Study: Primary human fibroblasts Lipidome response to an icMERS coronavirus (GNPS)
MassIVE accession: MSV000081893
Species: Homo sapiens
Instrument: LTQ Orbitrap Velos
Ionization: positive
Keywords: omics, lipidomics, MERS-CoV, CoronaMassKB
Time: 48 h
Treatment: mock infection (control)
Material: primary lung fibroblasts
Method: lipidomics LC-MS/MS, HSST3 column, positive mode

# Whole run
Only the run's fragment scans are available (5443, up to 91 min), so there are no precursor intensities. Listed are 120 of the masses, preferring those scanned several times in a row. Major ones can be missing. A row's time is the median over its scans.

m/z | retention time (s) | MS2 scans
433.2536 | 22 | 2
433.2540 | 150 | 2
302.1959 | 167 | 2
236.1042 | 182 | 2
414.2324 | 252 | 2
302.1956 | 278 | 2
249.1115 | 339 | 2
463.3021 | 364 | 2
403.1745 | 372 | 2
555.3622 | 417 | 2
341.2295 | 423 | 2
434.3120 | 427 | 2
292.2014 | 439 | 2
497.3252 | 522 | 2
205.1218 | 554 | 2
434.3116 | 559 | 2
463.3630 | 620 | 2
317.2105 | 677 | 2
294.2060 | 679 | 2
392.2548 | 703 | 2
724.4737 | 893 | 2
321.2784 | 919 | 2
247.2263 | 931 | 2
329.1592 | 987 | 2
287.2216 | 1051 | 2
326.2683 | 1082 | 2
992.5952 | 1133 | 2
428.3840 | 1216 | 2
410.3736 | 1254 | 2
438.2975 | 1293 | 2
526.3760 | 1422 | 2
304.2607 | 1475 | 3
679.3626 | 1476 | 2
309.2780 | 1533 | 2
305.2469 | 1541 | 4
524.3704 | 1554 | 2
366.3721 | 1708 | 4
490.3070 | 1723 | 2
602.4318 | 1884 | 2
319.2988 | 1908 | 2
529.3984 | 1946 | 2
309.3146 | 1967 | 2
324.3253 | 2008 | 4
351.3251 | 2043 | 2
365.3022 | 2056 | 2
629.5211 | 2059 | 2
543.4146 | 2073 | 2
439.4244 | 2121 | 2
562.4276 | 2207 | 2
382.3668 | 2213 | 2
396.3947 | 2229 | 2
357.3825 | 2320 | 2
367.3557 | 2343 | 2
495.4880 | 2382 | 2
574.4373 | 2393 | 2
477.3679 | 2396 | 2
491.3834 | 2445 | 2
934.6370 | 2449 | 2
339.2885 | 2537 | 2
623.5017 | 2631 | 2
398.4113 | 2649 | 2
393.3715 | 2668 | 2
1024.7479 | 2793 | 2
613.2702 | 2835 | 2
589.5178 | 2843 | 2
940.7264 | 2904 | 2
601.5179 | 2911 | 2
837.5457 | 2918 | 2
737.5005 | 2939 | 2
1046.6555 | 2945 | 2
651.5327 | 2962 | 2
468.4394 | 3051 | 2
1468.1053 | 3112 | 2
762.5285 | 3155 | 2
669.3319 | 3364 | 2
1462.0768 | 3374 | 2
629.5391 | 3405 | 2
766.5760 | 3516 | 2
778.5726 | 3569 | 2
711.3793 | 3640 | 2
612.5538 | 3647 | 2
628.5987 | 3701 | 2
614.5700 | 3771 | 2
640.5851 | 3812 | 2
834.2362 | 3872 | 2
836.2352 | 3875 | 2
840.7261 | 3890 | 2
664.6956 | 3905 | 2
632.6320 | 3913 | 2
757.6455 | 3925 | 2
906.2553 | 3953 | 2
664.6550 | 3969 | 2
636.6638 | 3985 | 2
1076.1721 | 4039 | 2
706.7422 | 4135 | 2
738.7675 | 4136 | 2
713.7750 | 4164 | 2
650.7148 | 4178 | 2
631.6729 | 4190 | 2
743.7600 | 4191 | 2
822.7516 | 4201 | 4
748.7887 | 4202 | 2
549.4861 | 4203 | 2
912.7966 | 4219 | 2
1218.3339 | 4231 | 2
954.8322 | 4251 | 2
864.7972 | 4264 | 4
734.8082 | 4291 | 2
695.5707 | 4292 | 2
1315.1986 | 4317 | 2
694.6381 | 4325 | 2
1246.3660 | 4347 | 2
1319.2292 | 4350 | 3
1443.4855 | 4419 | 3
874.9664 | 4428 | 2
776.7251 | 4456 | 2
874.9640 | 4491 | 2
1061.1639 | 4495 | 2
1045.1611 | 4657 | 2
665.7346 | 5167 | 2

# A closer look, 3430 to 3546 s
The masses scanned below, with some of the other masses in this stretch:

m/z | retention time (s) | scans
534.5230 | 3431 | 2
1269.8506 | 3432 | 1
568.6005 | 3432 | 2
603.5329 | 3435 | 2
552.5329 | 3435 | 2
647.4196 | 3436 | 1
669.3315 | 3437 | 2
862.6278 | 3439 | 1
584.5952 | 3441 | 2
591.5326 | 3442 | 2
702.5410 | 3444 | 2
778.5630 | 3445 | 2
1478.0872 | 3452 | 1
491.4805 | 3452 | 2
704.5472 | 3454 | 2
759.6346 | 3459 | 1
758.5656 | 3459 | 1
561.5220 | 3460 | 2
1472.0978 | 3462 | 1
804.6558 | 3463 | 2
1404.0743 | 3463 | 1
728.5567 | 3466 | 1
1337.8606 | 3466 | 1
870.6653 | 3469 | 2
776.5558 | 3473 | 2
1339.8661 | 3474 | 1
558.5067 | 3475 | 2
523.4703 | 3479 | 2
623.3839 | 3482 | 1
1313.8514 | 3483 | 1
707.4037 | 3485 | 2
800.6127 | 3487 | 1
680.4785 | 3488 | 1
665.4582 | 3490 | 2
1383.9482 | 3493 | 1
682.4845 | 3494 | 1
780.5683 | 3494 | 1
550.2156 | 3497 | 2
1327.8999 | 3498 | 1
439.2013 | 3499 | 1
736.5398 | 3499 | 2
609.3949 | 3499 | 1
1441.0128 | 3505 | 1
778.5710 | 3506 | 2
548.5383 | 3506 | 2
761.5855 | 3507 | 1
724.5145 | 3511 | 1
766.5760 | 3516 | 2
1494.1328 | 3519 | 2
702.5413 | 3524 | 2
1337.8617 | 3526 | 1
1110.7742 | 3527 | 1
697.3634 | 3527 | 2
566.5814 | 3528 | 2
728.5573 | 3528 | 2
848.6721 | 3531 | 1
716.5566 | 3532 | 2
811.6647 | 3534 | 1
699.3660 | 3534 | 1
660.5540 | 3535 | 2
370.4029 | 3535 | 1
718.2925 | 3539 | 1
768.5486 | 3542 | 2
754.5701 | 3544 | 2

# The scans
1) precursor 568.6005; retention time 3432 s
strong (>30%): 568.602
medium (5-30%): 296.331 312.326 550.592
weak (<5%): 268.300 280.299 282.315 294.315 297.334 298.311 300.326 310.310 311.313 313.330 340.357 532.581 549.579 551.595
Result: C37H78NO2+; most likely C37H77NO2 as [M+H]+. No structure assigned. (p = 0.86).
Peak assignments: 268.300 C18H38N+; 280.299 C19H38N+; 296.331 C20H42N+; 298.311 C19H40NO+; 300.326 C19H42NO+; 310.310 C20H40NO+; 312.326 C20H42NO+; 532.581 C37H74N+ (2 H2O lost); 550.592 C37H76NO+ (H2O lost); 568.602 C37H78NO2+ precursor
Possible structures for C37H77NO2 [M+H]+ (probability): 1-[2-hydroxyoctadecyl(methyl)amino]octadecan-2-ol, CCCCCCCCCCCCCCCCC(O)CN(C)CC(O)CCCCCCCCCCCCCCCC 0.34; CCCCCCCCCCCCCCCCCC[N+](C)([O-])CC(O)CCCCCCCCCCCCCCCC (in silico) 0.06; other 0.60

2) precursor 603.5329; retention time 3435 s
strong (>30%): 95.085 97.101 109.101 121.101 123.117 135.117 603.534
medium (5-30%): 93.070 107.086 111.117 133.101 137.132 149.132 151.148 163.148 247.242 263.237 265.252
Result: C39H71O4+; most likely C39H72O5 as [M+H-H2O]+. No structure assigned. (p = 0.91).
Peak assignments: 93.070 C7H9+; 95.085 C7H11+; 97.101 C7H13+; 107.086 C8H11+; 109.101 C8H13+; 111.117 C8H15+; 121.101 C9H13+; 123.117 C9H15+; 133.101 C10H13+; 135.117 C10H15+; 137.132 C10H17+; 149.132 C11H17+; 151.148 C11H19+; 163.148 C12H19+; 247.242 C18H31+; 263.237 C18H31O+; 265.252 C18H33O+; 603.534 C39H71O4+ precursor

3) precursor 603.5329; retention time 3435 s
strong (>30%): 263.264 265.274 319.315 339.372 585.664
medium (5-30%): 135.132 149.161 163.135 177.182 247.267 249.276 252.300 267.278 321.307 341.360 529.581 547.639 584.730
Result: Best ion formula, uncertain: C39H71O4+. This scan alone may not settle the call. Much of the strong signal is not assigned to this ion.

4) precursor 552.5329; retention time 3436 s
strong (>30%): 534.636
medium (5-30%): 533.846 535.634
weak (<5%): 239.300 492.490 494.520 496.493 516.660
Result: Best ion formula, uncertain: C35H70NO3+. This scan alone may not settle the call.

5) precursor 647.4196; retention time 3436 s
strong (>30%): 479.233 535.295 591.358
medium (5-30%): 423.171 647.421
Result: Mass differences fit C4H8 to 591.358. Ranked ion formulas (unconfirmed): C41H60O4P+, score 0.23.

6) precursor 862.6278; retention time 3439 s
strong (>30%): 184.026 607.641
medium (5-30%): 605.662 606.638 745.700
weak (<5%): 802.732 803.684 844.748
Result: Best ion formula, uncertain: C50H89NO8P+. This scan alone may not settle the call. Much of the strong signal is not assigned to this ion.

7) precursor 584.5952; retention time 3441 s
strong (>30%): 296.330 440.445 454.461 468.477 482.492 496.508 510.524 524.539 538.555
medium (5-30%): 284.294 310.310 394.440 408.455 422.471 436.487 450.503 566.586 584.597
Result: Best ion formula, uncertain: C37H78NO3+. (p = 0.64).
Peak assignments: 284.294 C18H38NO+; 296.330 C20H42N+; 310.310 C20H40NO+; 394.440 C27H56N+; 408.455 C28H58N+; 422.471 C29H60N+; 436.487 C30H62N+; 440.445 C28H58NO2+; 450.503 C31H64N+; 454.461 C29H60NO2+; 468.477 C30H62NO2+; 482.492 C31H64NO2+; 496.508 C32H66NO2+ (C5H12O lost); 510.524 C33H68NO2+ (C4H10O lost); 524.539 C34H70NO2+ (C3H8O lost); 538.555 C35H72NO2+ (C2H6O lost); 566.586 C37H76NO2+ (H2O lost); 584.597 C37H78NO3+ precursor

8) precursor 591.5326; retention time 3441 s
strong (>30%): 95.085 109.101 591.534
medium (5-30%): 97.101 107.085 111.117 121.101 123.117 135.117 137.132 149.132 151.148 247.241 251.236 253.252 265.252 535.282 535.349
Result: C38H71O4+; most likely C38H72O5 as [M+H-H2O]+. No structure assigned. (p = 0.94).
Peak assignments: 95.085 C7H11+; 97.101 C7H13+; 107.085 C8H11+; 109.101 C8H13+; 111.117 C8H15+; 121.101 C9H13+; 123.117 C9H15+; 135.117 C10H15+; 137.132 C10H17+; 149.132 C11H17+; 151.148 C11H19+; 247.241 C18H31+; 251.236 C17H31O+; 253.252 C17H33O+; 265.252 C18H33O+; 591.534 C38H71O4+ precursor

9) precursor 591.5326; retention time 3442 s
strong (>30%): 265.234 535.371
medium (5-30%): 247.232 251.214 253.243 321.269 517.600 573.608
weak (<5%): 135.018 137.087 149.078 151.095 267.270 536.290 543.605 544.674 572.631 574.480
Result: Composition C38H71O4+; not identified further. This scan alone may not settle the call. Much of the strong signal is not assigned to this ion.

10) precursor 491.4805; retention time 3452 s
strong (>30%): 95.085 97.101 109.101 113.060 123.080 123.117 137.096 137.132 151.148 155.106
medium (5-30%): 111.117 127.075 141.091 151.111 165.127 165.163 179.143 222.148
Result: Best ion formula, uncertain: C33H63O2+. (p = 0.79).
Peak assignments: 95.085 C7H11+; 97.101 C7H13+; 109.101 C8H13+; 111.117 C8H15+; 113.060 C6H9O2+; 123.080 C8H11O+; 123.117 C9H15+; 127.075 C7H11O2+; 137.096 C9H13O+; 137.132 C10H17+; 141.091 C8H13O2+; 151.111 C10H15O+; 151.148 C11H19+; 155.106 C9H15O2+; 165.127 C11H17O+; 165.163 C12H21+; 179.143 C12H19O+

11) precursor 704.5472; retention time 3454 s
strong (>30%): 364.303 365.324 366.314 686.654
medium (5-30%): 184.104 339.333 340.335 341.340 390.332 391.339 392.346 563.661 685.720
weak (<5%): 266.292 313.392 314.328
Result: Best ion formula, uncertain: C39H77NO7P+. What was isolated is the M+2 isotope of that ion.

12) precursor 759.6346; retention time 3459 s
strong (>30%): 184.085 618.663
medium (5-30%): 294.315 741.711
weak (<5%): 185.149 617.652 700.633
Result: A weak lead: SM 38:1;O2, C43H87N2O6P, [M+H]+. (p = 0.52).
Peak assignments: 294.315 C20H40N+

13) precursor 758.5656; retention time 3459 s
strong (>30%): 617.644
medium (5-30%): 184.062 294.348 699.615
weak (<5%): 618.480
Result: Best ion formula, uncertain: C42H81NO8P+. This scan alone may not settle the call. Much of the strong signal is not assigned to this ion.

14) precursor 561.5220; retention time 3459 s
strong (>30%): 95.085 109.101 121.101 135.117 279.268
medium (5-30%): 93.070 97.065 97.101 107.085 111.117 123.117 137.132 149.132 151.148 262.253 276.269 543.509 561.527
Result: Best ion formula, uncertain: C37H69O3+. (p = 0.87).
Peak assignments: 93.070 C7H9+; 95.085 C7H11+; 97.065 C6H9O+; 97.101 C7H13+; 107.085 C8H11+; 109.101 C8H13+; 111.117 C8H15+; 121.101 C9H13+; 123.117 C9H15+; 135.117 C10H15+; 137.132 C10H17+; 149.132 C11H17+; 151.148 C11H19+; 279.268 C19H35O+; 543.509 C37H67O2+ (H2O lost); 561.527 C37H69O3+ precursor

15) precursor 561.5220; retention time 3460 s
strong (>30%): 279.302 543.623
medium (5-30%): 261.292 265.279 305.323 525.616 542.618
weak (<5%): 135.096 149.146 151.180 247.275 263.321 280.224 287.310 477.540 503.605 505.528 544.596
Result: Best ion formula, uncertain: C37H69O3+. This scan alone may not settle the call.

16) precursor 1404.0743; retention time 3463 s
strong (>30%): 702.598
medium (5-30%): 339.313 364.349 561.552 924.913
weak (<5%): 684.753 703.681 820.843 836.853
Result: Best ion formula, uncertain: C78H153N2O14P2+. Another ion of the same compound would help confirm this. Much of the strong signal is not assigned to this ion.

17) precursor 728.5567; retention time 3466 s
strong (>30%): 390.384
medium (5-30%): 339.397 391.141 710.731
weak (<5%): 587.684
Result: A weak lead: PE 36:1, C41H80NO8P, [M+H-H2O]+. (p = 0.52).
Peak assignments: 339.397 C24H51+

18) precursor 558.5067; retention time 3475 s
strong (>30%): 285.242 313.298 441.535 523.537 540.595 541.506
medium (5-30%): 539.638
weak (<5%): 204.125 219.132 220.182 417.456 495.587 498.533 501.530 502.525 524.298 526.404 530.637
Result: Best ion formula, uncertain: C33H68NO5+.

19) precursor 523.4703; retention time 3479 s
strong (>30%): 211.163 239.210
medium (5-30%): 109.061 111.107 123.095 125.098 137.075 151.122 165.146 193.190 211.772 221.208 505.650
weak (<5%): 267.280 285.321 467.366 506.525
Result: Composition C33H63O4+; not identified further. This scan alone may not settle the call.

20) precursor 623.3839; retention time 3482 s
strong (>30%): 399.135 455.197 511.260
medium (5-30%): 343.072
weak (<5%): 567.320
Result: Ranked ion formulas (unconfirmed): C38H56O5P+, score 0.20.

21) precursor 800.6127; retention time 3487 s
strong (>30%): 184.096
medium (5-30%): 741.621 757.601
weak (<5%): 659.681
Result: Best ion formula, uncertain: C45H87NO8P+. (p = 0.50).
Peak assignments: 184.096 C9H14NO3+

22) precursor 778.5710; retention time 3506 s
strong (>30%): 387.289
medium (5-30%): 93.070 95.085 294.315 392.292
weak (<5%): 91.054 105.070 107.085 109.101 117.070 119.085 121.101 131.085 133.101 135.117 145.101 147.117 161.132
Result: Composition C45H81NO7P+; not identified further. (p = 1.00).
Peak assignments: 91.054 C7H7+; 93.070 C7H9+; 95.085 C7H11+; 107.085 C8H11+; 119.085 C9H11+; 121.101 C9H13+; 131.085 C10H11+; 133.101 C10H13+; 294.315 C20H40N+; 387.289 C25H39O3+

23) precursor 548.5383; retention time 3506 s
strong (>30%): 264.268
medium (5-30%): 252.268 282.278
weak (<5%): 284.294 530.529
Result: The fragments point to ceramide: Cer 18:1;O2/18:0, C36H71NO3, [M+H-H2O]+.
Peak assignments: 252.268 C17H34N+; 264.268 C18H34N+; 282.278 C18H36NO+

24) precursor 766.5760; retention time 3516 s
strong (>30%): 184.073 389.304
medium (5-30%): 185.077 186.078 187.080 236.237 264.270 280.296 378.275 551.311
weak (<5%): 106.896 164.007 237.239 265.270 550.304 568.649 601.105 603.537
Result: [M+H]+ of PC O-36:5, C44H80NO7P (rule-based lipid annotation). Only the total of carbons and double bonds is known.
Peak assignments: 184.073 C5H15NO4P+; 236.237 C16H30N+; 378.275 C19H41NO4P+; 389.304 C25H41O3+

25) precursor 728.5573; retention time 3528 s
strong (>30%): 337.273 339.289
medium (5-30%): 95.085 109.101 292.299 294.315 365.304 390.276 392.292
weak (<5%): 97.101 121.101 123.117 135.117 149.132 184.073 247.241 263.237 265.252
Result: C41H79NO7P+; most likely C41H78NO7P as [M+H]+. No structure assigned. (p = 1.00).
Peak assignments: 95.085 C7H11+; 109.101 C8H13+; 121.101 C9H13+; 292.299 C20H38N+; 294.315 C20H40N+; 337.273 C21H37O3+; 339.289 C21H39O3+; 365.304 C23H41O3+; 390.276 C20H41NO4P+

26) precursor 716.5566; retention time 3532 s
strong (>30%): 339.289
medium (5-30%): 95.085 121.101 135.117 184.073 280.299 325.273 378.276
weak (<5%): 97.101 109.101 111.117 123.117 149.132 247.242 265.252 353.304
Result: C40H79NO7P+; most likely C40H78NO7P as [M+H]+. No structure assigned. (p = 0.98).
Peak assignments: 95.085 C7H11+; 109.101 C8H13+; 121.101 C9H13+; 135.117 C10H15+; 184.073 C5H15NO4P+; 265.252 C18H33O+; 280.299 C19H38N+; 325.273 C20H37O3+; 339.289 C21H39O3+; 353.304 C22H41O3+; 378.276 C19H41NO4P+

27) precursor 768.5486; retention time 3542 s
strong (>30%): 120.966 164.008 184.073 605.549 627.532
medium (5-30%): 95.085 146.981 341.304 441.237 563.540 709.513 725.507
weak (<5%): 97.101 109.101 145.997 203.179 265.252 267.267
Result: Composition C41H80NNaO8P+; not identified further. (p = 0.97).
Peak assignments: 95.085 C7H11+; 97.101 C7H13+; 109.101 C8H13+; 145.997 C2H6NNaO3P+; 146.981 C2H5NaO4P+; 164.008 C2H8NNaO4P+; 203.179 C15H23+; 265.252 C18H33O+; 341.304 C21H41O3+; 441.237 C21H39NaO6P+; 627.532 C39H72NaO4+; 725.507 C39H75NaO8P+ (C2H5N lost)

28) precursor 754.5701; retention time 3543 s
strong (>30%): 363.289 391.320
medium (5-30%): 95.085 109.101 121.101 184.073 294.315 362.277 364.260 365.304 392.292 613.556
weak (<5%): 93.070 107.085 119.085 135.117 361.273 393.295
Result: Composition C43H81NO7P+; not identified further. (p = 1.00). Likely class: Glycerophospholipids.
Peak assignments: 93.070 C7H9+; 95.085 C7H11+; 107.085 C8H11+; 109.101 C8H13+; 121.101 C9H13+; 184.073 C5H15NO4P+; 294.315 C20H40N+; 361.273 C23H37O3+; 363.289 C23H39O3+; 364.260 C18H39NO4P+; 365.304 C23H41O3+; 391.320 C25H43O3+; 613.556 C41H73O3+

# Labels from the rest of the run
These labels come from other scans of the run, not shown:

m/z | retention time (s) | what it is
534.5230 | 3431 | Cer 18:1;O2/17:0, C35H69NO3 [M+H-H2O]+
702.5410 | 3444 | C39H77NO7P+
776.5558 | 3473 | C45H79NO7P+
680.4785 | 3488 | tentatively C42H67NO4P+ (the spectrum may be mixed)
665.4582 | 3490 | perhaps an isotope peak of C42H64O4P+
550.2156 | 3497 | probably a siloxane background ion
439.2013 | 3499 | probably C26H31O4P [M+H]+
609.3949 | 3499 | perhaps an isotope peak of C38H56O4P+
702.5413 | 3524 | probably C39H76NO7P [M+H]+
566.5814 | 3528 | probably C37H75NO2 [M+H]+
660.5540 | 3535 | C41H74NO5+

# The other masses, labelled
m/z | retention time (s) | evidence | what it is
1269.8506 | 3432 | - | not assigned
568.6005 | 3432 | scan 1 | probably C37H77NO2 [M+H]+
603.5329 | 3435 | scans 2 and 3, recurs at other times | probably C39H72O5 [M+H-H2O]+ (perhaps background, or a peak's tail)
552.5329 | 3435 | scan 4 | tentatively C35H70NO3+
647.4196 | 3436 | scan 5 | not assigned
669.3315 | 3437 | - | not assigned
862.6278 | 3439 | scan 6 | tentatively C50H89NO8P+ (the spectrum may be mixed)
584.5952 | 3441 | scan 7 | tentatively C37H78NO3+
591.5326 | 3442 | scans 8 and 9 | probably C38H72O5 [M+H-H2O]+
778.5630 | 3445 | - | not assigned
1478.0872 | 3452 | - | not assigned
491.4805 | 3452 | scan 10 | tentatively C33H63O2+
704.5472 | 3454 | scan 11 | perhaps an isotope peak of C39H77NO7P+
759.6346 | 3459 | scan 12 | tentatively SM 38:1;O2, C43H87N2O6P [M+H]+
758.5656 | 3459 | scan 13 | tentatively C42H81NO8P+ (the spectrum may be mixed)
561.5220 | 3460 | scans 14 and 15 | tentatively C37H69O3+
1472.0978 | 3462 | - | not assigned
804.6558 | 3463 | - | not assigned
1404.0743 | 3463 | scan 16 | tentatively C78H153N2O14P2+ (the spectrum may be mixed)
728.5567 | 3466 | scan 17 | tentatively PE 36:1, C41H80NO8P [M+H-H2O]+
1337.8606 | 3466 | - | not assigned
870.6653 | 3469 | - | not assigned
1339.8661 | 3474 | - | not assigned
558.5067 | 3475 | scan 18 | tentatively C33H68NO5+
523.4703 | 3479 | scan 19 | probably C33H63O4+
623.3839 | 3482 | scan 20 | not assigned
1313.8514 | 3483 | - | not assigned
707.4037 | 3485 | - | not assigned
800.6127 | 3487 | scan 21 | tentatively C45H87NO8P+
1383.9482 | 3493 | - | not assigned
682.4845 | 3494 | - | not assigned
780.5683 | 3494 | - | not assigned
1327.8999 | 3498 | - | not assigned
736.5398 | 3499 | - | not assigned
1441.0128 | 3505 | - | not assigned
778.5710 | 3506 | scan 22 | C45H81NO7P+
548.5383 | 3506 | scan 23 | Cer 18:1;O2/18:0, C36H71NO3 [M+H-H2O]+
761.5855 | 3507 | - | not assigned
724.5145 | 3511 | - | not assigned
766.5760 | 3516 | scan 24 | PC O-36:5, C44H80NO7P [M+H]+
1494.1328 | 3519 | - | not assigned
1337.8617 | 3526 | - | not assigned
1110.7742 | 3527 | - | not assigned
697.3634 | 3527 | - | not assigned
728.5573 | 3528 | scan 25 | probably C41H78NO7P [M+H]+
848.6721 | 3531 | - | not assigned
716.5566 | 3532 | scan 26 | probably C40H78NO7P [M+H]+
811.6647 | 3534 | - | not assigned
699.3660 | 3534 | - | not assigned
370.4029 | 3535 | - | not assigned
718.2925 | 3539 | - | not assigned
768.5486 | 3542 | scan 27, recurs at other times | C41H80NNaO8P+ (perhaps background, or a peak's tail)
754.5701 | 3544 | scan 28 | C43H81NO7P+